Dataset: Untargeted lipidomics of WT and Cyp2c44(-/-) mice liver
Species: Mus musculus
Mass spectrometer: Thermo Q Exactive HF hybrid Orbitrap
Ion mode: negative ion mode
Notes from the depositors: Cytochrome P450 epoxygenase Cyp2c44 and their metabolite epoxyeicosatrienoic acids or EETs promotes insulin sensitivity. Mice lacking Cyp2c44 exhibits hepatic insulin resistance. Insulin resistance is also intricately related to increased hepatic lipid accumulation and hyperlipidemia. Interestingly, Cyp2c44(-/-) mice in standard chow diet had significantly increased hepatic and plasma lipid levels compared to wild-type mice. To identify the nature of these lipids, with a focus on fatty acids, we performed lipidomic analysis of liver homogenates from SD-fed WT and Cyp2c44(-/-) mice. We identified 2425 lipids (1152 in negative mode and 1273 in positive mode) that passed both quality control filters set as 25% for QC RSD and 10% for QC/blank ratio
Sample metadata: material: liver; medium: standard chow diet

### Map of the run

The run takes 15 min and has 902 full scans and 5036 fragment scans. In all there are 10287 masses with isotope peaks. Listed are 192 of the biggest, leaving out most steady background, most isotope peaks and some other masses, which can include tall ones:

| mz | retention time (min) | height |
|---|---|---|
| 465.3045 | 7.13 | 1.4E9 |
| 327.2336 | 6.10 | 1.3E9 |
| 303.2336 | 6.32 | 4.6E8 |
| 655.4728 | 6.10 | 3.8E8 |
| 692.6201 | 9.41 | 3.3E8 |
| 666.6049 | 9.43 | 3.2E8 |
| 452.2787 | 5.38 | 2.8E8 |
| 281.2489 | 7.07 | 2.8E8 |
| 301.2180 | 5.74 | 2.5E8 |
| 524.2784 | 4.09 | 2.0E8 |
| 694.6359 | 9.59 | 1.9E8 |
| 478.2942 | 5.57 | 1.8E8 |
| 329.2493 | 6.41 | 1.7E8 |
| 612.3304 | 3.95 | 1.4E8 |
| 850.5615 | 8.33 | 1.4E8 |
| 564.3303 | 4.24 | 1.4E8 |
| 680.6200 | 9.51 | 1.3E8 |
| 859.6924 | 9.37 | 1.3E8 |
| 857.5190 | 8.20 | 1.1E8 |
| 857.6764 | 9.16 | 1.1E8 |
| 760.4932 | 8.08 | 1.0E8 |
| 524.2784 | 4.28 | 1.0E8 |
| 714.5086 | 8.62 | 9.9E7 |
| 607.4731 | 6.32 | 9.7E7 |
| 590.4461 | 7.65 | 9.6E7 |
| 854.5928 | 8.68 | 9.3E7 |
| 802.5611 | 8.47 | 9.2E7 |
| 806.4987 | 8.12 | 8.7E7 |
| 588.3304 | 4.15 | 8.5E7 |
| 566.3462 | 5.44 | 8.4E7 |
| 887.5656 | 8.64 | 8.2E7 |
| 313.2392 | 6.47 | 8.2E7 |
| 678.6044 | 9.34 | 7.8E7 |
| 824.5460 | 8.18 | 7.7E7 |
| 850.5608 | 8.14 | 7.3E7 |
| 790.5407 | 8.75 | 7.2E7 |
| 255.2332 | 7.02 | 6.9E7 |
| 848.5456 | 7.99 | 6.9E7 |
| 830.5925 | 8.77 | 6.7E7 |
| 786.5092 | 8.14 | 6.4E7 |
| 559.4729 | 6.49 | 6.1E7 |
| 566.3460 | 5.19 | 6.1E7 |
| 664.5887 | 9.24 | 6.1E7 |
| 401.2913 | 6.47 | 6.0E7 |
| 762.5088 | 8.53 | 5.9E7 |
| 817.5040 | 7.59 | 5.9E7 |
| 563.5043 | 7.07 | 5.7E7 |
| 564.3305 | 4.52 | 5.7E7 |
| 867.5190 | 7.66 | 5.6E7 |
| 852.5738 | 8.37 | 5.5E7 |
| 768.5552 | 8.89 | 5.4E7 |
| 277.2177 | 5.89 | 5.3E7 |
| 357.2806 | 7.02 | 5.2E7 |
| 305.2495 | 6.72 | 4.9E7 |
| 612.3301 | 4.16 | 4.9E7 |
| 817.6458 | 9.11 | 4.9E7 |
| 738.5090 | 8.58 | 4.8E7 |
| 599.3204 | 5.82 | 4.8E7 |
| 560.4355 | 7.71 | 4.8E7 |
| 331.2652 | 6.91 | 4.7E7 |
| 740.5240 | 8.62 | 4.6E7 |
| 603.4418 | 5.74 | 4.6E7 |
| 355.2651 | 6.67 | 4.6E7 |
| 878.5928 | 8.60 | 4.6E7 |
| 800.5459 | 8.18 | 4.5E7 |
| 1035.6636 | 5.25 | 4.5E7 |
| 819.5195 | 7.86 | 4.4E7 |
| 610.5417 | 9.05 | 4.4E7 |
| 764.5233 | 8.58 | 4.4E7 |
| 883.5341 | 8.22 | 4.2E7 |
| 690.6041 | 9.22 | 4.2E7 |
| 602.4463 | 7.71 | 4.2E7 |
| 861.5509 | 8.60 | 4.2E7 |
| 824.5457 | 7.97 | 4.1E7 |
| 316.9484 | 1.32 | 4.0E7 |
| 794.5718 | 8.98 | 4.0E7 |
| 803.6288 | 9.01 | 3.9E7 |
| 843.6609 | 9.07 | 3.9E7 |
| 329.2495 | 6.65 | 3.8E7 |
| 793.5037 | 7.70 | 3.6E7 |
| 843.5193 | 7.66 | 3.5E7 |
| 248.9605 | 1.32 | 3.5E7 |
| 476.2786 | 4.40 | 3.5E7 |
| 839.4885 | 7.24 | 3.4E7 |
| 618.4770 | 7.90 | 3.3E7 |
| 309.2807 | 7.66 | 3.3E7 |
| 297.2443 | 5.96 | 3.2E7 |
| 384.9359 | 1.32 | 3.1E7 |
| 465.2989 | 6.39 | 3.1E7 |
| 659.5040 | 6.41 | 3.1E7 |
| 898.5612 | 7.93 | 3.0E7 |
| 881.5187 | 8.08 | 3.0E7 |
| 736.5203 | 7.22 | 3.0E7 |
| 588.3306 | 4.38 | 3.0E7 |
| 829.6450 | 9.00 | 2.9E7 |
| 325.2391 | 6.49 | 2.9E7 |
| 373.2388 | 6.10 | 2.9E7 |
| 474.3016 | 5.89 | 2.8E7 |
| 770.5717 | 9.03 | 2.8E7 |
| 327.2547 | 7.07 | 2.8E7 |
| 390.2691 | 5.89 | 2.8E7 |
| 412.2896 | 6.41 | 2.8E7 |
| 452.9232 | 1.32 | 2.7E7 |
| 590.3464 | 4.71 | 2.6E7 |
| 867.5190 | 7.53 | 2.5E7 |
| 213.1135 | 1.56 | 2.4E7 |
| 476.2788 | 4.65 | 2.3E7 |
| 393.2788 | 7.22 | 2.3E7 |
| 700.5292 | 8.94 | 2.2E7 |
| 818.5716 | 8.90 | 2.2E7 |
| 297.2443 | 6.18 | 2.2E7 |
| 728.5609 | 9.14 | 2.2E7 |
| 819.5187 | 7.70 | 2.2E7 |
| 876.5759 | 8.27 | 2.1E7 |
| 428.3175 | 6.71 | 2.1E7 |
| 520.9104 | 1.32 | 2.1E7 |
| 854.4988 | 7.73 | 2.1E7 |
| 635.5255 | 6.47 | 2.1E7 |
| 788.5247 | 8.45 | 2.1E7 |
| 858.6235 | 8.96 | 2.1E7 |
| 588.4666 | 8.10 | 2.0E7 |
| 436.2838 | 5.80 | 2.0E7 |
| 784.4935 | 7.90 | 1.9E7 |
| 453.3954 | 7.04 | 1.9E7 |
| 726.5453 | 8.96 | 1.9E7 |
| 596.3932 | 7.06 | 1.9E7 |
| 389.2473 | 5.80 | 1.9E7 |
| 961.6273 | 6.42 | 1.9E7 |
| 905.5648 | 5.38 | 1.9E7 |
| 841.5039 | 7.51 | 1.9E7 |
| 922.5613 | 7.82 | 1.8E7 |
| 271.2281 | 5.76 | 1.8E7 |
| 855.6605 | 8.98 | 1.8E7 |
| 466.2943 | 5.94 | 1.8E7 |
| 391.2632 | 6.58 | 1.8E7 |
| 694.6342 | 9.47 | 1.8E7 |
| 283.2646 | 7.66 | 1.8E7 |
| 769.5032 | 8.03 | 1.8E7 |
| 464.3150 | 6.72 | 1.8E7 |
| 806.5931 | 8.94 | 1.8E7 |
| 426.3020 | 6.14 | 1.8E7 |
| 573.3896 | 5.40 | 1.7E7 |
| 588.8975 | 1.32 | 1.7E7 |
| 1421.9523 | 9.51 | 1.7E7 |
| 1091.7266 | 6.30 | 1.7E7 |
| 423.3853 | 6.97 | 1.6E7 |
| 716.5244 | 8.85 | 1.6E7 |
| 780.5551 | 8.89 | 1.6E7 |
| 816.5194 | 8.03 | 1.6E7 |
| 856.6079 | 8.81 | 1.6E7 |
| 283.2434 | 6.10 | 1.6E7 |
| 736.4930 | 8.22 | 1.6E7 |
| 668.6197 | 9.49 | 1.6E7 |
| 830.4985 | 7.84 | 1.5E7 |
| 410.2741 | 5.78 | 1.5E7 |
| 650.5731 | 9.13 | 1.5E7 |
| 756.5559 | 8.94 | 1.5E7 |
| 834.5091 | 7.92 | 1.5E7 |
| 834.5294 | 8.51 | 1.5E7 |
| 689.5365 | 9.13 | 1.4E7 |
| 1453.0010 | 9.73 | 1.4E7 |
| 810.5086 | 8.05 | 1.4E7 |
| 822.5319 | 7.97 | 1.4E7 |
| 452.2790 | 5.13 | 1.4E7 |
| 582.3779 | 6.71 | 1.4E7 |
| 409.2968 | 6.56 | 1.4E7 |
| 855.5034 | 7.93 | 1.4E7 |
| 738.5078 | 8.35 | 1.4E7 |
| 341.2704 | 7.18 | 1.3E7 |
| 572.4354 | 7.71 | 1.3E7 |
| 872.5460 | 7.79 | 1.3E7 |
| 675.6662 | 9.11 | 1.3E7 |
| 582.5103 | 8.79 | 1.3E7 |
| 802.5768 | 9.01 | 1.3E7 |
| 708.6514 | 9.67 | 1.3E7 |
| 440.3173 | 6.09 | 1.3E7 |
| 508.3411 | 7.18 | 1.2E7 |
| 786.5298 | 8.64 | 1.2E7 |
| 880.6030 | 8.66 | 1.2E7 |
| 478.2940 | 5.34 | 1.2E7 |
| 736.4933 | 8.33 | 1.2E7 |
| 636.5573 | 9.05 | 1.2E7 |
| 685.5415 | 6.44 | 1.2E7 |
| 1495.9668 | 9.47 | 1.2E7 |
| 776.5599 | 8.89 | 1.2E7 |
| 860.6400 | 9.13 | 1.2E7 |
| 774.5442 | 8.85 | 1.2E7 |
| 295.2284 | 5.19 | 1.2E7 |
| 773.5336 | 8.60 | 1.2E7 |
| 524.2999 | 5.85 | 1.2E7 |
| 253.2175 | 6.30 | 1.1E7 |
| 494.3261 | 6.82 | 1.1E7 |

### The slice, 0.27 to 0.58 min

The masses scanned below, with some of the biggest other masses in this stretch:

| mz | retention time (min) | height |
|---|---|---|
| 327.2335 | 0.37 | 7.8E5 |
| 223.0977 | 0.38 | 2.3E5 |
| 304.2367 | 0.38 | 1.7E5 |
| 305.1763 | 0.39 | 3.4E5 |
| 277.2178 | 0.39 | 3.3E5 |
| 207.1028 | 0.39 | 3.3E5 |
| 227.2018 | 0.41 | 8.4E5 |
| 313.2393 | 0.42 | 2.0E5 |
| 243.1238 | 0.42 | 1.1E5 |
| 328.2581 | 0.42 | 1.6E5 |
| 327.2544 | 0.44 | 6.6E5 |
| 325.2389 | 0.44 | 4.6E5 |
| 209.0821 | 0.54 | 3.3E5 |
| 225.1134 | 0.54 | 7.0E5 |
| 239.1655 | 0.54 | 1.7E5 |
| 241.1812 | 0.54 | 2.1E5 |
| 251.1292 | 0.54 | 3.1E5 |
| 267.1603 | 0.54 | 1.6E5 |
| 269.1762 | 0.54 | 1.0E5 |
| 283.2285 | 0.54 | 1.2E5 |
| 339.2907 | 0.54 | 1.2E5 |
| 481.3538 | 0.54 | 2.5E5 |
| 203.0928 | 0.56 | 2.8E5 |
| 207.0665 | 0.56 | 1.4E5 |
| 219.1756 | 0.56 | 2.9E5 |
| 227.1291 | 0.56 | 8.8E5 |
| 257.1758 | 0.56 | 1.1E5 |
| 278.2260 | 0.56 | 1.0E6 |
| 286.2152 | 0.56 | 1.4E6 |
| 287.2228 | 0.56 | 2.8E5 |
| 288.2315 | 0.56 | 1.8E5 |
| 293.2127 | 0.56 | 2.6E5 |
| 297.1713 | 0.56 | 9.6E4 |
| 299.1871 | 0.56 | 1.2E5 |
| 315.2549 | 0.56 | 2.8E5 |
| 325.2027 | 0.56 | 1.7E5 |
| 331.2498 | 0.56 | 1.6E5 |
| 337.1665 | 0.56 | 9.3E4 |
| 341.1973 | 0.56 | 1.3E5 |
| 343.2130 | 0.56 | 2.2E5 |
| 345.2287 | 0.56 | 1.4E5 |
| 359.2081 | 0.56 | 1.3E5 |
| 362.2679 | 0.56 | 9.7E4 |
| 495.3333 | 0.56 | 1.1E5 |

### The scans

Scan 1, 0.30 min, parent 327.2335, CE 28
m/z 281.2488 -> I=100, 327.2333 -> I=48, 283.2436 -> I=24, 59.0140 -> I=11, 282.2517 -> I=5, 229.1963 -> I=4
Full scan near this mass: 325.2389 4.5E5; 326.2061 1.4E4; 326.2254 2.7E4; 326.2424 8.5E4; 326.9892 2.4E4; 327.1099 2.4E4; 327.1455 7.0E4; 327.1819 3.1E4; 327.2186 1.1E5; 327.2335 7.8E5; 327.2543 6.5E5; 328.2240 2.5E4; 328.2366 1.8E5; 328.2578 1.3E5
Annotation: Ion formula C22H31O2-; adduct and structure open. Some main peaks are unassigned, so the spectrum may be mixed. The spectrum may be mixed.

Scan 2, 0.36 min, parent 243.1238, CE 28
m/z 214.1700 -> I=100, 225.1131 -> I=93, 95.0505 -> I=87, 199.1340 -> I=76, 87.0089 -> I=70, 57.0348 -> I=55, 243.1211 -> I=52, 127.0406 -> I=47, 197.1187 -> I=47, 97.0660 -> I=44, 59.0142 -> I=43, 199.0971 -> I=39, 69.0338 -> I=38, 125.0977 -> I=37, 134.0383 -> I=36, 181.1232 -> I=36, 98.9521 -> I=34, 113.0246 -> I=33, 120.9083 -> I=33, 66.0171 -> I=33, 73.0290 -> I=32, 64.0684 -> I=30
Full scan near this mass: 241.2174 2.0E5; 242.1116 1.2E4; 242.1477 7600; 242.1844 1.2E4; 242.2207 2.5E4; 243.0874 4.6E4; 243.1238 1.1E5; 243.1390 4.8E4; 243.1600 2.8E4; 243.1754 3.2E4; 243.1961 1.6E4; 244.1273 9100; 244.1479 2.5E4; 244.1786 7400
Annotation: Ion formula C12H19O5-; adduct and structure open. The spectrum may be mixed.
Peak formulas, by exact mass: m/z 57.0348 C3H5O-; m/z 59.0142 C2H3O2-; m/z 69.0338 C4H5O-; m/z 73.0290 C3H5O2-; m/z 87.0089 C3H3O3-; m/z 95.0505 C6H7O-; m/z 97.0660 C6H9O-; m/z 113.0246 C5H5O3-; m/z 125.0977 C8H13O-; m/z 127.0406 C6H7O3-; m/z 181.1232 C11H17O2-; m/z 197.1187 C11H17O3-; m/z 199.0971 C10H15O4-; m/z 199.1340 C11H19O3-; m/z 225.1131 C12H17O4-

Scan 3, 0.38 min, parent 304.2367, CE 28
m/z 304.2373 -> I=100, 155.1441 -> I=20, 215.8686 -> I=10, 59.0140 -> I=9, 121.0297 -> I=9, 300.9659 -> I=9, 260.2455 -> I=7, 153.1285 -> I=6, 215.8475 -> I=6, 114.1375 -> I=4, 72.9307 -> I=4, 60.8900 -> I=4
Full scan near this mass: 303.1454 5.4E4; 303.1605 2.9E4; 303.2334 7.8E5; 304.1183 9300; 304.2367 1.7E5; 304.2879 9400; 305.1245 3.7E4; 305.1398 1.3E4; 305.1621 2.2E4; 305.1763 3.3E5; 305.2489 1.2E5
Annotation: Likely the lipid FA 20:4 (C20H32O2, [M-H]-). What was isolated is the M+1 isotope of that ion.

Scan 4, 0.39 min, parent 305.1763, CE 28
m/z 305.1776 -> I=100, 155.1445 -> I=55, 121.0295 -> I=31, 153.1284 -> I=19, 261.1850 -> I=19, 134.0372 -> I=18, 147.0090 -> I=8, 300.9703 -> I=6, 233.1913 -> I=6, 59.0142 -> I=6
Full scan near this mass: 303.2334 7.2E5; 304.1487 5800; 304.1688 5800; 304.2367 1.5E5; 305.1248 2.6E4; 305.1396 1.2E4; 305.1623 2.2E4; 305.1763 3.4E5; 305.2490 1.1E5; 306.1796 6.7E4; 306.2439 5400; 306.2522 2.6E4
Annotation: Likely Decyl hydrogen phthalate, CCCCCCCCCCOC(=O)c1ccccc1C(=O)O or a close isomer (C18H26O4, [M-H]-). Likely class: Benzene and substituted derivatives.
Peak formulas, by exact mass: m/z 59.0142 C2H3O2-; m/z 121.0295 C7H5O2-; m/z 134.0372 C8H6O2-•; m/z 153.1284 C10H17O-; m/z 155.1445 C10H19O-; m/z 233.1913 C16H25O-; m/z 305.1776 precursor
Ranked candidates for C18H26O4 [M-H]-: Monoisodecyl phthalate, CC(C)CCCCCCCOC(=O)c1ccccc1C(=O)O 0.07; Decyl hydrogen phthalate, CCCCCCCCCCOC(=O)c1ccccc1C(=O)O 0.07; something else 0.86

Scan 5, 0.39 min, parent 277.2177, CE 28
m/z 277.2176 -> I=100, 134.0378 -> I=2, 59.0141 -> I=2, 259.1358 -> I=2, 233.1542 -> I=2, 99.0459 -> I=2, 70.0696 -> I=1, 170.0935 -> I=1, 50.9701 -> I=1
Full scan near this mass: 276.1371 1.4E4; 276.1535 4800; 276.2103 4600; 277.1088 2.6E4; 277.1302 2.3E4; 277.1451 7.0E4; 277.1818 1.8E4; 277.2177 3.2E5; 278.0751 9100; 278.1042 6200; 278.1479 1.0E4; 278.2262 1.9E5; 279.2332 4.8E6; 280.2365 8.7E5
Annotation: Tentative composition C18H29O2-.

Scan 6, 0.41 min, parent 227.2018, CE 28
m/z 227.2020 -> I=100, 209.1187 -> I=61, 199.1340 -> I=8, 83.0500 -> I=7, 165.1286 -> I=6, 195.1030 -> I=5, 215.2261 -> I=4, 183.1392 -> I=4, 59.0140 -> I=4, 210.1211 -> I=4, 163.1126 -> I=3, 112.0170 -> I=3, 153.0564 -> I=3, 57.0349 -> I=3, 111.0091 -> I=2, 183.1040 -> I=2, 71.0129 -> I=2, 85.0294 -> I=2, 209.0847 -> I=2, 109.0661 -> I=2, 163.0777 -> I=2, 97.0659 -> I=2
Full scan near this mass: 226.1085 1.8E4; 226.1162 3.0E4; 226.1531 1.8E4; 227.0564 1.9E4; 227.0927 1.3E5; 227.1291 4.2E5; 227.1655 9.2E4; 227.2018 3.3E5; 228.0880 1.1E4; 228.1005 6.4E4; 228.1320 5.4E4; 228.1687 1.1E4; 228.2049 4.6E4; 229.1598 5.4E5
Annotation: C14H27O2-; most likely C14H28O2 as [M-H]-. No structure assigned. The spectrum may be mixed.

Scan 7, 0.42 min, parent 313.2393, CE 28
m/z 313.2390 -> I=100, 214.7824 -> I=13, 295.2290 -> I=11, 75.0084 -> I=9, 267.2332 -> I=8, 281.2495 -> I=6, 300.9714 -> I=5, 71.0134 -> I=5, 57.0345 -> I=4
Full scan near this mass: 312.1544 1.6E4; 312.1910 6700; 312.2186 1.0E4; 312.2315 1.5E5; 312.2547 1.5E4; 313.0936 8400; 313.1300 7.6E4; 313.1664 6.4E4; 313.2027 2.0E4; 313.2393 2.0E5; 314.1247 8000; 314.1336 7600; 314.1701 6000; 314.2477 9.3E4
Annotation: Ion formula C18H33O4-; adduct and structure open.
Peak formulas, by exact mass: m/z 57.0345 C3H5O-; m/z 71.0134 C3H3O2-; m/z 75.0084 C2H3O3-; m/z 267.2332 C17H31O2-; m/z 295.2290 C18H31O3-; m/z 313.2390 precursor

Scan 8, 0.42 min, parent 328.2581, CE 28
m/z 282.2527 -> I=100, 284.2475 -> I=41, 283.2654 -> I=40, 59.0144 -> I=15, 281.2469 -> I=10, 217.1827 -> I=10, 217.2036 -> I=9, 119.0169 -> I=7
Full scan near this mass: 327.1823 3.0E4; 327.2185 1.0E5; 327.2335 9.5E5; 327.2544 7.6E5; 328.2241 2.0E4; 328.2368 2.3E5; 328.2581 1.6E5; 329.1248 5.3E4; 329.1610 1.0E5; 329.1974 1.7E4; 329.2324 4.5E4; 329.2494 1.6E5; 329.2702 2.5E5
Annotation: Ion formula C19H35O4-; adduct and structure open. What was isolated is the M+1 isotope of that ion. The spectrum may be mixed.

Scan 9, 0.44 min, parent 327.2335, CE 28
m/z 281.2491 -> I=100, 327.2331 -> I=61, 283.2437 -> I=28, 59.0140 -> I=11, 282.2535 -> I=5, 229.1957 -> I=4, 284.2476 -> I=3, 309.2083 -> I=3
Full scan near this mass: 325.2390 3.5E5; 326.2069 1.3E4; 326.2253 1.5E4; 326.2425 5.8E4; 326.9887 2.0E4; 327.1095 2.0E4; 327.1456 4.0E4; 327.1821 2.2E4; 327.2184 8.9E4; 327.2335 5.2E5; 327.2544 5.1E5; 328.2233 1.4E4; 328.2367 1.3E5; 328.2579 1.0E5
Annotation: Ion formula C22H31O2-; adduct and structure open. The spectrum may be mixed.

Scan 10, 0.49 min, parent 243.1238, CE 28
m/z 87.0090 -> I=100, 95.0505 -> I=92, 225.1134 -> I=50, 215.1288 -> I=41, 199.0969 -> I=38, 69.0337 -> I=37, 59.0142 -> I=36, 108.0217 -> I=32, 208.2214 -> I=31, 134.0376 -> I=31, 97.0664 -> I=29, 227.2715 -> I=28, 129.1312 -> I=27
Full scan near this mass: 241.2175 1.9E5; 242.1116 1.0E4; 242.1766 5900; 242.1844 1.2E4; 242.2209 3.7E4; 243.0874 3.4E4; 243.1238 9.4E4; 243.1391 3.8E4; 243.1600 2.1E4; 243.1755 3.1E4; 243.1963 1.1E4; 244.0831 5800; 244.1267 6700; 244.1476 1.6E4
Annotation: Tentative composition C12H19O5-. The spectrum may be mixed.
Peak formulas, by exact mass: m/z 59.0142 C2H3O2-; m/z 69.0337 C4H5O-; m/z 87.0090 C3H3O3-; m/z 95.0505 C6H7O-; m/z 97.0664 C6H9O-; m/z 108.0217 C6H4O2-•; m/z 199.0969 C10H15O4-; m/z 215.1288 C11H19O4-; m/z 225.1134 C12H17O4-

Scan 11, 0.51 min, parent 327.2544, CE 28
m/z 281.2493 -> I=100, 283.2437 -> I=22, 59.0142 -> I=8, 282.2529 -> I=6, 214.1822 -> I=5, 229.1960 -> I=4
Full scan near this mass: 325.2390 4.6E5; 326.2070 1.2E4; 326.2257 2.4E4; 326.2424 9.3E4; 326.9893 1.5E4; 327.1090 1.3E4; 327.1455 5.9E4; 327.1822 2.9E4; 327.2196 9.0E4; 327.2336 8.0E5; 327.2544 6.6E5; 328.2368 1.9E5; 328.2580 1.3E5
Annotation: Ion formula C19H35O4-; adduct and structure open. Likely class: Fatty Acyls.
Peak formulas, by exact mass: m/z 59.0142 C2H3O2-; m/z 229.1960 C17H25-; m/z 281.2493 C18H33O2-

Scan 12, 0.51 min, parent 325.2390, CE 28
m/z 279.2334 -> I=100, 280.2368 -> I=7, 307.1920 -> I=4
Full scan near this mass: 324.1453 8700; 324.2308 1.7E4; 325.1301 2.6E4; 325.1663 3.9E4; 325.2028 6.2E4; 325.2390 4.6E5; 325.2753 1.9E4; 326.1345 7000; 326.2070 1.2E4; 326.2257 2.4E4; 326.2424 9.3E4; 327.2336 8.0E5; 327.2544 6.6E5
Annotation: Ion formula C19H33O4-; adduct and structure open. Likely class: Fatty Acyls.
Peak formulas, by exact mass: m/z 279.2334 C18H31O2-

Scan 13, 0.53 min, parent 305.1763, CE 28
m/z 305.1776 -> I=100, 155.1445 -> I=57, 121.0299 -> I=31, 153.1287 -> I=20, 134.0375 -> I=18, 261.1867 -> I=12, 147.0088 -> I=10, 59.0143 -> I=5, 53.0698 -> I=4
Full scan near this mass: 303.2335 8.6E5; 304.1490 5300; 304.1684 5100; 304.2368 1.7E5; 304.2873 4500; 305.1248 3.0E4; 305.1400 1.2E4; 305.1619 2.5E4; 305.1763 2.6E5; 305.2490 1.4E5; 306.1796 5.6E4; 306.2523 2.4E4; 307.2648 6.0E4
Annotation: Level 3: C18H26O4 | [M-H]- | Decyl hydrogen phthalate or isomer | CCCCCCCCCCOC(=O)c1ccccc1C(=O)O The spectrum does not place double bonds or branches. Compound class: Benzenoids > Benzene and substituted derivatives.
Peak formulas, by exact mass: m/z 121.0299 C7H5O2-; m/z 134.0375 C8H6O2-•; m/z 153.1287 C10H17O-; m/z 155.1445 C10H19O-; m/z 305.1776 precursor

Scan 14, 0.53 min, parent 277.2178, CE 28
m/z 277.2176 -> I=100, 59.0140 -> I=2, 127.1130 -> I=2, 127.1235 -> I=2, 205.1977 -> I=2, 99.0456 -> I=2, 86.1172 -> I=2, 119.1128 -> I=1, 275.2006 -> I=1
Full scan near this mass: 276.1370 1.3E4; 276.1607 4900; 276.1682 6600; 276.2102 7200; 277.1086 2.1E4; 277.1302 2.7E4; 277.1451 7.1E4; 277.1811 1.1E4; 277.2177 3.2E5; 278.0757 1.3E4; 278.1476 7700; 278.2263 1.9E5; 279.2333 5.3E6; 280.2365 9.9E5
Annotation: C18H29O2-; most likely C18H30O2 as [M-H]-. No structure assigned.

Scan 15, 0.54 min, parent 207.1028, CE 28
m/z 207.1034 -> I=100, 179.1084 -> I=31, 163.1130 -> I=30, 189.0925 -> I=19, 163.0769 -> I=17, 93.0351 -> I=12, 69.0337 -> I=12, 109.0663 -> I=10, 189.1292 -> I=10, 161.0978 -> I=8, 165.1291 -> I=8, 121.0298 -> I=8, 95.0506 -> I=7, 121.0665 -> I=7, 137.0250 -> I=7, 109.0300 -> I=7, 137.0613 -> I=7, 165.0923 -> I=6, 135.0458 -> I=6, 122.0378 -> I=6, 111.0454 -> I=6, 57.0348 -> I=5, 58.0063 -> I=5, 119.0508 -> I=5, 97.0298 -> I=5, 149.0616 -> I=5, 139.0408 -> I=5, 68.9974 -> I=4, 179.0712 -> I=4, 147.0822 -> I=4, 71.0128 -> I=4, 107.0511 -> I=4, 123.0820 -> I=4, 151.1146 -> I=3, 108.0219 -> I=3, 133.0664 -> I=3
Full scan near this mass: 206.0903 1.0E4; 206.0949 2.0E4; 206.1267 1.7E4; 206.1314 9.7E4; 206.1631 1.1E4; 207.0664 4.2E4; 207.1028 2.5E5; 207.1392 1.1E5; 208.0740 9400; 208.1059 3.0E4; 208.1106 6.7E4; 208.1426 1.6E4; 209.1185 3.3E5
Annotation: Ion formula C12H15O3-; adduct and structure open.
Peak formulas, by exact mass: m/z 57.0348 C3H5O-; m/z 68.9974 C3HO2-; m/z 69.0337 C4H5O-; m/z 93.0351 C6H5O-; m/z 95.0506 C6H7O-; m/z 97.0298 C5H5O2-; m/z 107.0511 C7H7O-; m/z 108.0219 C6H4O2-•; m/z 109.0300 C6H5O2-; m/z 109.0663 C7H9O-; m/z 111.0454 C6H7O2-; m/z 119.0508 C8H7O-; m/z 121.0298 C7H5O2-; m/z 121.0665 C8H9O-; m/z 122.0378 C7H6O2-•; m/z 123.0820 C8H11O-; m/z 133.0664 C9H9O-; m/z 135.0458 C8H7O2-; m/z 137.0250 C7H5O3-; m/z 137.0613 C8H9O2-; m/z 139.0408 C7H7O3-; m/z 147.0822 C10H11O-; m/z 149.0616 C9H9O2-; m/z 161.0978 C11H13O-; m/z 163.0769 C10H11O2-; m/z 163.1130 C11H15O-; m/z 165.0923 C10H13O2-; m/z 179.0712 C10H11O3-; m/z 179.1084 C11H15O2-; m/z 189.0925 C12H13O2-; m/z 207.1034 precursor

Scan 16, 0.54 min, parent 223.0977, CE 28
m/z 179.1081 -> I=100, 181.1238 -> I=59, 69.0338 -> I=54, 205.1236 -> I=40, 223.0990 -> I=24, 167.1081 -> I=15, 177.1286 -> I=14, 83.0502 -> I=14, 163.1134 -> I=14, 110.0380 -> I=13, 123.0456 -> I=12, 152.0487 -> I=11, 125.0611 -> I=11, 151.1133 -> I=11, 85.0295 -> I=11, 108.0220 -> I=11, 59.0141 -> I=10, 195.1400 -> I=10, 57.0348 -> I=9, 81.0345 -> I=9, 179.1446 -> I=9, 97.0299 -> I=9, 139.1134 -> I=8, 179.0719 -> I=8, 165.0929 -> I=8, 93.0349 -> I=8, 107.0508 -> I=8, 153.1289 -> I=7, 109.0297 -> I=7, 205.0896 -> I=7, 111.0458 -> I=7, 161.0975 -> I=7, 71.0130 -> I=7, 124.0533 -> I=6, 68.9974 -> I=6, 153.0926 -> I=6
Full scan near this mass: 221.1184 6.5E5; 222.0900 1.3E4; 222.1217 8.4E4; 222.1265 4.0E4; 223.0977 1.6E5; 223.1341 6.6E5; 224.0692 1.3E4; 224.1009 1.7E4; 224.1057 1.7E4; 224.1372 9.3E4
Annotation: C12H15O4-; most likely C12H16O4 as [M-H]-. No structure assigned.
Peak formulas, by exact mass: m/z 57.0348 C3H5O-; m/z 59.0141 C2H3O2-; m/z 68.9974 C3HO2-; m/z 69.0338 C4H5O-; m/z 71.0130 C3H3O2-; m/z 81.0345 C5H5O-; m/z 83.0502 C5H7O-; m/z 85.0295 C4H5O2-; m/z 93.0349 C6H5O-; m/z 97.0299 C5H5O2-; m/z 107.0508 C7H7O-; m/z 108.0220 C6H4O2-•; m/z 109.0297 C6H5O2-; m/z 110.0380 C6H6O2-•; m/z 111.0458 C6H7O2-; m/z 123.0456 C7H7O2-; m/z 125.0611 C7H9O2-; m/z 139.1134 C9H15O-; m/z 151.1133 C10H15O-; m/z 152.0487 C8H8O3-•; m/z 153.0926 C9H13O2-; m/z 161.0975 C11H13O-; m/z 165.0929 C10H13O2-; m/z 167.1081 C10H15O2-; m/z 179.0719 C10H11O3-; m/z 179.1081 C11H15O2-; m/z 223.0990 precursor

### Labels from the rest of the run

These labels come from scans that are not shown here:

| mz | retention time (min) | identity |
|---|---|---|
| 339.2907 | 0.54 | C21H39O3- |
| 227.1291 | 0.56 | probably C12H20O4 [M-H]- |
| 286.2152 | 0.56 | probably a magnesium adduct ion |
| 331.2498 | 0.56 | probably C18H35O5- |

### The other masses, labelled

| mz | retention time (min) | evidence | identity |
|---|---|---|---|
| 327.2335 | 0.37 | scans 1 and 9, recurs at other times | probably C22H31O2- (the spectrum may be mixed) (perhaps background, or a peak's tail) |
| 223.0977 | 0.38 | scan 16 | probably C12H16O4 [M-H]- |
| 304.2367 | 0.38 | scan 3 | perhaps an isotope peak of C20H31O2- |
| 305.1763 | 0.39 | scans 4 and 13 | likely Decyl hydrogen phthalate or an isomer, C18H26O4 [M-H]-, usually a lab contaminant |
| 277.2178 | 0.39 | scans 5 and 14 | probably C18H30O2 [M-H]- |
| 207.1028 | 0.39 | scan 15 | C12H15O3- |
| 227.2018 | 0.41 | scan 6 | probably C14H28O2 [M-H]- (the spectrum may be mixed) |
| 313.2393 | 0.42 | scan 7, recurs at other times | C18H33O4- (perhaps background, or a peak's tail) |
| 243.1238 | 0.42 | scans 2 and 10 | C12H19O5- (the spectrum may be mixed) |
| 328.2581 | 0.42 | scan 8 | perhaps an isotope peak of C19H35O4- |
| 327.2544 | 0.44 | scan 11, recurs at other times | C19H35O4- (perhaps background, or a peak's tail) |
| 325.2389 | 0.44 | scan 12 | C19H33O4- |
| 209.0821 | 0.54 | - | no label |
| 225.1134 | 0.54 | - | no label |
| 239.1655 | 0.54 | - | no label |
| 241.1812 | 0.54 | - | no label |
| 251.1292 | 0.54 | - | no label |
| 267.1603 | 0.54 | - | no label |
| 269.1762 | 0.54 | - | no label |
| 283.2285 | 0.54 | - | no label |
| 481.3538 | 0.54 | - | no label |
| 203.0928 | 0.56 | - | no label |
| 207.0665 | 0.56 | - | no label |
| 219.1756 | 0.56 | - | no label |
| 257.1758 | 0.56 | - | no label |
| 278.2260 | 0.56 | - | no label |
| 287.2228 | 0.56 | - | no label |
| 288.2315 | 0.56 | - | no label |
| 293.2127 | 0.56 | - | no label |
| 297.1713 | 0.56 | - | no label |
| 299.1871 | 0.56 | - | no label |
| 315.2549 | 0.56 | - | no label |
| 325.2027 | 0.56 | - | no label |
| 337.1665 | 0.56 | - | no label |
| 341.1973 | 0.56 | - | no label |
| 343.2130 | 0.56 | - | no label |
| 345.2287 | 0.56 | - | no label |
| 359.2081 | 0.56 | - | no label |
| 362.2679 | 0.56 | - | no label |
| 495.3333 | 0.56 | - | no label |